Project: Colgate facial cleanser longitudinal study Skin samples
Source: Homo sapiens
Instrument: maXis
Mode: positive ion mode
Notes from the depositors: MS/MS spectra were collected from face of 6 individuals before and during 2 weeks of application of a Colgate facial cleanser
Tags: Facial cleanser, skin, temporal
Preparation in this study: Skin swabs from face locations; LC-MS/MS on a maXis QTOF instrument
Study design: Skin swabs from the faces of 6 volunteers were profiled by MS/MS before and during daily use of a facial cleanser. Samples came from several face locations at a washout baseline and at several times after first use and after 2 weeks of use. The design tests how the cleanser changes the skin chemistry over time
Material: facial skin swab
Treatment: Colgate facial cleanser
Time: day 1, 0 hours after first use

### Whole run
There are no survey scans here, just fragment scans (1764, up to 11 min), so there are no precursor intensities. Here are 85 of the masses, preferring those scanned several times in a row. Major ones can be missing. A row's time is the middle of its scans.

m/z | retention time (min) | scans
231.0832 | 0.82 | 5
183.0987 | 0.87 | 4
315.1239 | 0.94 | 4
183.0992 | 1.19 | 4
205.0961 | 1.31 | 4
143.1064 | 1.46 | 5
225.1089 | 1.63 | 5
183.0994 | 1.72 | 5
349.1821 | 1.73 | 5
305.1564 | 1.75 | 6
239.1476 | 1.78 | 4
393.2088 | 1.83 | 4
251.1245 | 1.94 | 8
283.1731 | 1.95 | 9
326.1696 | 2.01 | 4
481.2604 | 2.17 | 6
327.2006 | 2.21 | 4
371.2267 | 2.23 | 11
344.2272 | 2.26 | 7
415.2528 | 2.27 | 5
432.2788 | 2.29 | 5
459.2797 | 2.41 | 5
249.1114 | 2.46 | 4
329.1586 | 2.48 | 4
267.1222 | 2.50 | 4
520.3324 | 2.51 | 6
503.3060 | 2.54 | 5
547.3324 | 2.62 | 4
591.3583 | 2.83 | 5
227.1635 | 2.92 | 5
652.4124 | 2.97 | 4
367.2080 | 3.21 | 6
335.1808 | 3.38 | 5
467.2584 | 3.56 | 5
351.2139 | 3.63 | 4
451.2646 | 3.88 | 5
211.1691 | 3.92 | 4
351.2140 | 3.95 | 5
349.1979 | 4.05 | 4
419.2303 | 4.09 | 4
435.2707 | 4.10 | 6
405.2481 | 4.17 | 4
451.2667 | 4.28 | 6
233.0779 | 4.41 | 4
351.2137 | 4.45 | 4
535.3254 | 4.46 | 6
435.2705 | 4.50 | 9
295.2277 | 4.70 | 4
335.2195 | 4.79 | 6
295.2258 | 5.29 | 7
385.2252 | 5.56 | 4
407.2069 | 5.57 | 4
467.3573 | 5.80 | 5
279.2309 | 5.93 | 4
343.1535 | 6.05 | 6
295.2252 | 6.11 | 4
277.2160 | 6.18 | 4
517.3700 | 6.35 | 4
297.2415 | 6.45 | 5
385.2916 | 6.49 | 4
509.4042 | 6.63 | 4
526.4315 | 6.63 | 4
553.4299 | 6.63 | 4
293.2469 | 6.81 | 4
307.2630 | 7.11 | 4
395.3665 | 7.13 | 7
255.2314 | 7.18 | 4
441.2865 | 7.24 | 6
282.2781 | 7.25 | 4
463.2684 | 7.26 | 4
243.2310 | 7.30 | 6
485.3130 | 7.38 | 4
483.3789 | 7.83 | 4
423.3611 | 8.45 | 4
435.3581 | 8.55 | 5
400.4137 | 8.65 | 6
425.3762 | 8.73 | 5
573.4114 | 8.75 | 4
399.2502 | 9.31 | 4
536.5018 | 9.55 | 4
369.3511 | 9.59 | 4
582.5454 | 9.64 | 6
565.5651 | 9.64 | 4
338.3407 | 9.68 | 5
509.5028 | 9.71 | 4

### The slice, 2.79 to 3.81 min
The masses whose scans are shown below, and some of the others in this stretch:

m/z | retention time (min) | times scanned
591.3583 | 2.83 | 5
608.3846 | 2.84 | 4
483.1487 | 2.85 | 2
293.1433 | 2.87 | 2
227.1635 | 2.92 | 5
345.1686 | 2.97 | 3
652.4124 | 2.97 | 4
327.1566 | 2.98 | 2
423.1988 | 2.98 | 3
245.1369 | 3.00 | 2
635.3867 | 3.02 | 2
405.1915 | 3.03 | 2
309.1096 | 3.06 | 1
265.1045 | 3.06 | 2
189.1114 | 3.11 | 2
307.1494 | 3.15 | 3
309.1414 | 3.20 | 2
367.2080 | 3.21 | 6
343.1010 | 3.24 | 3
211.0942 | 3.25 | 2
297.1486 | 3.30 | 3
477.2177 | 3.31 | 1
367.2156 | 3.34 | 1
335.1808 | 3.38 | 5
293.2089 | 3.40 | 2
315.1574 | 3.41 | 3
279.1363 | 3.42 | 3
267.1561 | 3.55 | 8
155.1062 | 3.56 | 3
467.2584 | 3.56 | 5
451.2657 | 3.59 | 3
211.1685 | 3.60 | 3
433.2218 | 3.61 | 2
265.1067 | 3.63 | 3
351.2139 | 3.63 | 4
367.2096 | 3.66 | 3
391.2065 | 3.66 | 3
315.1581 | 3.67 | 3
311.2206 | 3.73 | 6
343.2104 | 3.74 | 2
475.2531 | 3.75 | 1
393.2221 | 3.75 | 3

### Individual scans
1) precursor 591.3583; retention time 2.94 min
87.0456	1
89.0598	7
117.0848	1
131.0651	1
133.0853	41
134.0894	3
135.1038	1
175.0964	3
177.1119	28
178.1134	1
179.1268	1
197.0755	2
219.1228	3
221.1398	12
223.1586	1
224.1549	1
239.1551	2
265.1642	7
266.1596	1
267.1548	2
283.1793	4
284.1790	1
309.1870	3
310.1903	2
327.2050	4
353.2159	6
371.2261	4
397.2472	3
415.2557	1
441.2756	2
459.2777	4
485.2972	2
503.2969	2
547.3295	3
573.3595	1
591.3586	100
Ion formula C26H55O14+; adduct and structure open. Estimated probability 1.00. Likely class: Organooxygen compounds.
Peak formulas, by exact mass: 591.3586 C26H55O14+ precursor; 547.3295 C24H51O13+ loss of C2H4O; 485.2972 C22H45O11+; 459.2777 C20H43O11+; 371.2261 C16H35O9+; 353.2159 C16H33O8+; 309.1870 C21H25O2+; 265.1642 C12H25O6+; 221.1398 C10H21O5+; 219.1228 C10H19O5+; 177.1119 C8H17O4+; 175.0964 C8H15O4+; 133.0853 C6H13O3+; 89.0598 C4H9O2+

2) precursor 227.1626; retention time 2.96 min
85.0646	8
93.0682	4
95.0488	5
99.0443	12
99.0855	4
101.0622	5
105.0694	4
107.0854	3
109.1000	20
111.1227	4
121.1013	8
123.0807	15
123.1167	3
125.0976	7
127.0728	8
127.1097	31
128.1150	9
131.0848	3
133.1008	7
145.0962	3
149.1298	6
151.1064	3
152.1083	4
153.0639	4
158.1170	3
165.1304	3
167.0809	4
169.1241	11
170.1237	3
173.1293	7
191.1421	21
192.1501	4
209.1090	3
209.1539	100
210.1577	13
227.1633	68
Ion C13H23O3+, likely [M+H]+ of C13H22O3; structure open. Estimated probability 0.95.
Peak formulas, by exact mass: 227.1633 C13H23O3+ precursor; 209.1539 C13H21O2+ loss of H2O; 191.1421 C13H19O+ loss of 2 H2O; 133.1008 C10H13+; 123.0807 C8H11O+; 121.1013 C9H13+; 109.1000 C8H13+; 99.0443 C5H7O2+; 95.0488 C6H7O+; 85.0646 C5H9O+
Ranked candidates for C13H22O3 [M+H]+: 24% 6,6-dimethyl-2,5,10-undecanetrione, CC(=O)CCCC(C)(C)C(=O)CCC(C)=O; 76% something else

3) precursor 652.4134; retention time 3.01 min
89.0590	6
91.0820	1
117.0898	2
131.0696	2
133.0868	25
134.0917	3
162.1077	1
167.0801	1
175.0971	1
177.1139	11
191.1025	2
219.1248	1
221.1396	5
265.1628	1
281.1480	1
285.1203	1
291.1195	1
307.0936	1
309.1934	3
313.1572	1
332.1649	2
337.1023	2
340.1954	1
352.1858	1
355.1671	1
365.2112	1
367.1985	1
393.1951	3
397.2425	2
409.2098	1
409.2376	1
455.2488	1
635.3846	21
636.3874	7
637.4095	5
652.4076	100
Ion formula C28H62NO15+; adduct and structure open. Estimated probability 0.98. Likely class: Organooxygen compounds.
Peak formulas, by exact mass: 652.4076 C28H62NO15+ precursor; 635.3846 C28H59O15+ loss of NH3; 340.1954 C14H30NO8+; 332.1649 C22H22NO2+; 313.1572 C23H21O+; 265.1628 C12H25O6+; 221.1396 C10H21O5+; 175.0971 C8H15O4+; 133.0868 C6H13O3+; 131.0696 C6H11O3+; 117.0898 C6H13O2+; 89.0590 C4H9O2+

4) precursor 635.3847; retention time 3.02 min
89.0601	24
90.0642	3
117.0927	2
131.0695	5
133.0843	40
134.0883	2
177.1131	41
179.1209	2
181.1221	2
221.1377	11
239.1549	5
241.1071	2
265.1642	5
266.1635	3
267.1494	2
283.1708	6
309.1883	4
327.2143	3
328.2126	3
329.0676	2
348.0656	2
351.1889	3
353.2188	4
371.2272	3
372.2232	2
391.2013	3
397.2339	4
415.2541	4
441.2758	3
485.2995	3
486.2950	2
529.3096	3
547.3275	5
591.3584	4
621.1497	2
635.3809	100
[M+H]+ of C28H58O15; best candidate, uncertain: HO-PEG14-OH, OCCOCCOCCOCCOCCOCCOCCOCCOCCOCCOCCOCCOCCOCCO. Estimated probability 0.64. Likely class: Organooxygen compounds.
Peak formulas, by exact mass: 635.3809 C28H59O15+ precursor; 591.3584 C26H55O14+ loss of C2H4O; 547.3275 C24H51O13+ loss of C4H8O2; 415.2541 C18H39O10+; 371.2272 C16H35O9+; 353.2188 C16H33O8+; 327.2143 C18H31O5+; 309.1883 C14H29O7+; 283.1708 C19H23O2+; 265.1642 C12H25O6+; 241.1071 C12H17O5+; 221.1377 C10H21O5+; 181.1221 C11H17O2+; 177.1131 C8H17O4+; 131.0695 C6H11O3+; 89.0601 C4H9O2+
Ranked candidates for C28H58O15 [M+H]+: 64% HO-PEG14-OH, OCCOCCOCCOCCOCCOCCOCCOCCOCCOCCOCCOCCOCCOCCO; 36% something else

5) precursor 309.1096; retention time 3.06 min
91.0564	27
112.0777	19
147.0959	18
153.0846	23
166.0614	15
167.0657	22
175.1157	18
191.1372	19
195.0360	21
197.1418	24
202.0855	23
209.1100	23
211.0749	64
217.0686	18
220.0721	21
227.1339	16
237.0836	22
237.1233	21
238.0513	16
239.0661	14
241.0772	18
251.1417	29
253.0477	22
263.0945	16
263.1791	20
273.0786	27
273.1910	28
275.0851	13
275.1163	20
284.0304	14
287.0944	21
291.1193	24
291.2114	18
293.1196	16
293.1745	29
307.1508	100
Tentative composition C17H18NaO4+. Some main peaks are unassigned, so the spectrum may be mixed.

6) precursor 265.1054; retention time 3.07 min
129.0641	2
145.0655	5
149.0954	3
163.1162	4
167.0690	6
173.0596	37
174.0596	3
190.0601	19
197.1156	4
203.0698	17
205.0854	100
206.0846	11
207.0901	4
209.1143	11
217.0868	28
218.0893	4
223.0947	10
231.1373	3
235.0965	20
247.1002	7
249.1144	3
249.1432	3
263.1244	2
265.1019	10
Ion formula C14H17O5+; adduct and structure open. Estimated probability 1.00.
Peak formulas, by exact mass: 235.0965 C13H15O4+ loss of CH2O; 223.0947 C12H15O4+ loss of C2H2O; 217.0868 C13H13O3+ loss of CH4O2; 205.0854 C12H13O3+ loss of C2H4O2; 203.0698 C12H11O3+ loss of C2H6O2; 173.0596 C11H9O2+ loss of C3H8O3; 167.0690 C9H11O3+ loss of C5H6O2; 145.0655 C10H9O+

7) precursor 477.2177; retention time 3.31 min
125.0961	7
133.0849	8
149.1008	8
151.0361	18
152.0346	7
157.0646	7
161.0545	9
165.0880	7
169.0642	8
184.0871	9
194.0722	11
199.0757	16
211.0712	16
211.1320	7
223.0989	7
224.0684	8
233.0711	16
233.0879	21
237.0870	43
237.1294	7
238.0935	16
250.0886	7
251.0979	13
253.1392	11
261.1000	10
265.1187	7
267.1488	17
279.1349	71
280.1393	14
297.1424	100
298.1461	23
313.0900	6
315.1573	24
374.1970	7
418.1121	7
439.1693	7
Tentative composition C28H30FN2O4+. Estimated probability 0.58.
Peak formulas, by exact mass: 315.1573 C19H23O4+; 279.1349 C14H19N2O4+; 265.1187 C13H17N2O4+; 261.1000 C17H13N2O+; 253.1392 C18H18F+; 251.0979 C16H12FN2+; 250.0886 C13H13FNO3+; 237.1294 C14H18FO2+; 237.0870 C11H13N2O4+; 224.0684 C14H10NO2+; 211.0712 C9H11N2O4+; 169.0642 C12H9O+; 165.0880 C5H13N2O4+; 161.0545 C5H9N2O4+; 125.0961 C8H13O+
Ranked candidates for C28H29FN2O4 [M+H]+: 10% COC(=O)C(O)c1ccccc1CCC1(O)CCC2=Cc3c(cnn3-c3ccc(F)cc3)CC21C; 5% CCOC(=O)Oc1ccccc1CCC1(O)CCC2=Cc3c(cnn3-c3ccc(F)cc3)CC21C; 5% CCCc1cc2cc(COc3ccccc3CC(=O)OCC)cc(-c3ccnc(CN)c3F)c2o1; 4% CC(O)(C(=O)O)c1ccccc1CCC1(O)CCC2=Cc3c(cnn3-c3ccc(F)cc3)CC21C; 76% something else

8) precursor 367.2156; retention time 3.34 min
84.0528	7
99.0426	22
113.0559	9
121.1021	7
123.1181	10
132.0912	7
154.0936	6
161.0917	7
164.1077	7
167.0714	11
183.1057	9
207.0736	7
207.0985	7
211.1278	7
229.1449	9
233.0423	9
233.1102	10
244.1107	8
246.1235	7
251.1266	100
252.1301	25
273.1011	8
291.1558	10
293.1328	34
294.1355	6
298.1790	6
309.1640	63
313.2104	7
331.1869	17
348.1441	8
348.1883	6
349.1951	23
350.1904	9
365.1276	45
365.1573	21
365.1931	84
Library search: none. No confident formula. By mass alone: 164.1077 C10H14NO+, 121.1021 C9H13+.

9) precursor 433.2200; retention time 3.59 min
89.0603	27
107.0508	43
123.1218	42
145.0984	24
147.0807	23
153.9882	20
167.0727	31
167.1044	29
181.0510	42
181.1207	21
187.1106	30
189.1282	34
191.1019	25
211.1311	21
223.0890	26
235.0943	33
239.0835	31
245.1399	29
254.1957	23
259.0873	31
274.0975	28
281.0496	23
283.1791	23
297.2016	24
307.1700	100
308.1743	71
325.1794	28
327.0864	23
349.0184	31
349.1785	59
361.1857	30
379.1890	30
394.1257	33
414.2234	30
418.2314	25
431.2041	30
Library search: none. No confident formula. Neutral losses: 3 H2O to 379.1890. By mass alone: 89.0603 C4H9O2+. Commonly read as 89.0603 (polyethylene glycol unit), though other structures fit.

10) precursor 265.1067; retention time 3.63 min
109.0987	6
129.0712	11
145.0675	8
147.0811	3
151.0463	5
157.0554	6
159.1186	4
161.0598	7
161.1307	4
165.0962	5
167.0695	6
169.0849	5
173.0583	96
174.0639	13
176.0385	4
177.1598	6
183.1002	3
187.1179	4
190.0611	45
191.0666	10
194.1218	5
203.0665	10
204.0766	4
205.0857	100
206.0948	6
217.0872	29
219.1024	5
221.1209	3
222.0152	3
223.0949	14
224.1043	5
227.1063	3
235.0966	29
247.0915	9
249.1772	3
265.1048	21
Ion formula C14H17O5+; adduct and structure open. Estimated probability 1.00.
Peak formulas, by exact mass: 265.1048 C14H17O5+ precursor; 235.0966 C13H15O4+ loss of CH2O; 223.0949 C12H15O4+ loss of C2H2O; 219.1024 C13H15O3+ loss of CH2O2; 217.0872 C13H13O3+ loss of CH4O2; 205.0857 C12H13O3+ loss of C2H4O2; 173.0583 C11H9O2+ loss of C3H8O3; 169.0849 C9H13O3+ loss of C5H4O2; 167.0695 C9H11O3+ loss of C5H6O2; 161.0598 C10H9O2+

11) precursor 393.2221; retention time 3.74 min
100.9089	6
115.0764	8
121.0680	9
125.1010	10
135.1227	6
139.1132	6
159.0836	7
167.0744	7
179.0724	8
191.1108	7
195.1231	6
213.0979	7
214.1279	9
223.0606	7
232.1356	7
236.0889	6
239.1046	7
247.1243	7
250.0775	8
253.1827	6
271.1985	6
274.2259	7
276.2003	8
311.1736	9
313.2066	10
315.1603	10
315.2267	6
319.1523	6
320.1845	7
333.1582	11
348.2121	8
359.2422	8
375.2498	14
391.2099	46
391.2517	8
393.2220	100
Tentative composition C20H34NaO6+. A better scan would help confirm this.

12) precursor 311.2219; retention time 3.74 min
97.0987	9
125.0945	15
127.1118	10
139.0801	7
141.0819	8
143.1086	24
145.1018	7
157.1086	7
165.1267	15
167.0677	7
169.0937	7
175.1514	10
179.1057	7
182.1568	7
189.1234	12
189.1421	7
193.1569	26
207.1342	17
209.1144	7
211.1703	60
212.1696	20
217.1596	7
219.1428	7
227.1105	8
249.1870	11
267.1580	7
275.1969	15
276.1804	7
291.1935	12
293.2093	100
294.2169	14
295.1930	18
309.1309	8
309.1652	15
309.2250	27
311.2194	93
Ion C18H31O4+, likely [M+H]+ of C18H30O4; structure open. Estimated probability 0.78.
Peak formulas, by exact mass: 311.2194 C18H31O4+ precursor; 293.2093 C18H29O3+ loss of H2O; 267.1580 C15H23O4+ loss of C3H8; 217.1596 C15H21O+; 211.1703 C13H23O2+; 193.1569 C13H21O+; 179.1057 C11H15O2+; 165.1267 C11H17O+; 145.1018 C11H13+; 127.1118 C8H15O+
Ranked candidates for C18H30O4 [M+H]+: 5% Plymuthipyranone B, CCCCCCCCCC1CC(=O)C(=C(O)CCC)C(=O)O1; 5% 5-hydroxy-2-(1-hydroxydodecylidene)cyclohexane-1,3-dione, CCCCCCCCCCCC(O)=C1C(=O)CC(O)CC1=O; 90% something else

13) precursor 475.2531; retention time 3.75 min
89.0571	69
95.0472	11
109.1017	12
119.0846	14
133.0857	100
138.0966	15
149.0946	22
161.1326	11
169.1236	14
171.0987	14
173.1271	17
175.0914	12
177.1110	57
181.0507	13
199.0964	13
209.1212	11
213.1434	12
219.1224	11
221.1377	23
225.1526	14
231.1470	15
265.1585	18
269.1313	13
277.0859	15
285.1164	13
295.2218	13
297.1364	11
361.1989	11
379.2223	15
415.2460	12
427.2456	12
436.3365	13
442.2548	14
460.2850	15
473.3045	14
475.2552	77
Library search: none. No confident formula. By mass alone: 161.1326 C12H17+, 109.1017 C8H13+.

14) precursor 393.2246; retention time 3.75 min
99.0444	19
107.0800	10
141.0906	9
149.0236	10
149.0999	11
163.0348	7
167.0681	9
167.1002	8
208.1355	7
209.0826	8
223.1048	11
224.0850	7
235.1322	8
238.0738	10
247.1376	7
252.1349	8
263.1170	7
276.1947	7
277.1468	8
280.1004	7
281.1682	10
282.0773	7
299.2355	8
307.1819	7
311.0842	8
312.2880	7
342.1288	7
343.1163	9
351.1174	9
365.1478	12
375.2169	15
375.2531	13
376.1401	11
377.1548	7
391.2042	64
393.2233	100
Tentative composition C20H34NaO6+. A better scan would help confirm this.

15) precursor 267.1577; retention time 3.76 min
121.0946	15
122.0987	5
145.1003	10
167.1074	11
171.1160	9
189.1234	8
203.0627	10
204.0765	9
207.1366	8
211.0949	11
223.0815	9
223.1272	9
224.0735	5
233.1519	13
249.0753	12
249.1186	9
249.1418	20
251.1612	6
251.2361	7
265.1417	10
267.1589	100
Ion formula C15H23O4+; adduct and structure open. A better scan would help confirm this.

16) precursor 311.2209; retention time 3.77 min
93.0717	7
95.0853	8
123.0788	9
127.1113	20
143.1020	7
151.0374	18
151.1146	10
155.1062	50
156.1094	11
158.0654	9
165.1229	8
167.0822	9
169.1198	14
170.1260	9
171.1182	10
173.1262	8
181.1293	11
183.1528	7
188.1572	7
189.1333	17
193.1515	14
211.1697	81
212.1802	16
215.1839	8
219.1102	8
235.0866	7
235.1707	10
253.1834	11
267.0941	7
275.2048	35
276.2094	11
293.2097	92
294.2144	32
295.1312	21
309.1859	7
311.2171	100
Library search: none. Candidate ion formulas, none certain: C18H31O4+ 0.92. Top candidate: [M+H]+ of C18H30O4. Under C18H31O4+: fragments: 293.2097 C18H29O3+, 235.1707 C15H23O2+, 211.1697 C13H23O2+, 155.1062 C9H15O2+, 151.0374 C8H7O3+, 127.1113 C8H15O+, 95.0853 C7H11+. Neutral losses: H2O to 293.2097.

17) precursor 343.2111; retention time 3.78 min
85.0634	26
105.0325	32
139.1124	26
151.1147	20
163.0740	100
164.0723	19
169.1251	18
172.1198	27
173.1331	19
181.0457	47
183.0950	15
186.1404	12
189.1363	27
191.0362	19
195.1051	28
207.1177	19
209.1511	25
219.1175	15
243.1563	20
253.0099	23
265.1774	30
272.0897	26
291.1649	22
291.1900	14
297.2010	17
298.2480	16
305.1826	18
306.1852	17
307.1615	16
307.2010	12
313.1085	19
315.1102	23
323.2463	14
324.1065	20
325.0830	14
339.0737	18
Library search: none. No confident formula. By mass alone: 173.1331 C13H17+, 139.1124 C9H15O+.

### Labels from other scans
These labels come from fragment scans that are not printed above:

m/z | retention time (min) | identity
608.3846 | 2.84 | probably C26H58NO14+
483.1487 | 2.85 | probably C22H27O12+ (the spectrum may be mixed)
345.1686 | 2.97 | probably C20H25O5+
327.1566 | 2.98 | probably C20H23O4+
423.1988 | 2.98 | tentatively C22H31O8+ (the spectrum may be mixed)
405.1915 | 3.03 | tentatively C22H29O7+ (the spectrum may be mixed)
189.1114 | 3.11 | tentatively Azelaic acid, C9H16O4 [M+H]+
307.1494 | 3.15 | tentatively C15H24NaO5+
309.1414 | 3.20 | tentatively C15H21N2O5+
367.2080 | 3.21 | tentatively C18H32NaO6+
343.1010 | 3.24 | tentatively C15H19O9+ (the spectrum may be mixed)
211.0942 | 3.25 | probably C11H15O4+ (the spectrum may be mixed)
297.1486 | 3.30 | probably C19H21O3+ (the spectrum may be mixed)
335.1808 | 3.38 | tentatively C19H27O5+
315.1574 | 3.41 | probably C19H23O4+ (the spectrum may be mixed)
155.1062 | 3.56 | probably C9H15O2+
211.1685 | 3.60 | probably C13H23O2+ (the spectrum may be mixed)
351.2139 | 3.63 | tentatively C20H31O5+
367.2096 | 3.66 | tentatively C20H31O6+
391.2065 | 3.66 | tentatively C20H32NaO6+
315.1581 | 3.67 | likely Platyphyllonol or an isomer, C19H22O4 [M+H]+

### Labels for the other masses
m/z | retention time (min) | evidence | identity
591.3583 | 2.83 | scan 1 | C26H55O14+, in a PEG-type series, so probably a contaminant
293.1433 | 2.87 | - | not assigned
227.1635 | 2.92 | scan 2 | probably C13H22O3 [M+H]+
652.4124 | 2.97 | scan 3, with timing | probably [M+NH4]+ of the molecule that gives 635.3867 (tentatively HO-PEG14-OH), usually a lab contaminant
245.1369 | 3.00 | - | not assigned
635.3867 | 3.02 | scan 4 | tentatively HO-PEG14-OH, C28H58O15 [M+H]+, usually a lab contaminant
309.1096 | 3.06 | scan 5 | tentatively C17H18NaO4+ (the spectrum may be mixed)
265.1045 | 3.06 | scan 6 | C14H17O5+
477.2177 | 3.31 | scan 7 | tentatively C28H30FN2O4+
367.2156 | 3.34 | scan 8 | not assigned
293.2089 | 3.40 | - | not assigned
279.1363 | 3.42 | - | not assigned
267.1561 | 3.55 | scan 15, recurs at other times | probably C15H23O4+ (perhaps background, or a peak's tail)
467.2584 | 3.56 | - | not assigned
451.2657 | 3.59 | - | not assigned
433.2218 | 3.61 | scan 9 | not assigned
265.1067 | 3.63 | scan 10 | C14H17O5+
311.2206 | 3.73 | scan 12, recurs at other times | probably C18H30O4 [M+H]+ (perhaps background, or a peak's tail)
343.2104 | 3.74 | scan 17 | not assigned
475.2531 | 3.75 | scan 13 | not assigned
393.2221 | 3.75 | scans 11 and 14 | tentatively C20H34NaO6+

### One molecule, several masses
- At 3.02 min, 2 masses probably come from one molecule, tentatively HO-PEG14-OH (C28H58O15), usually a lab contaminant: 635.3867 [M+H]+ and 652.4124 [M+NH4]+.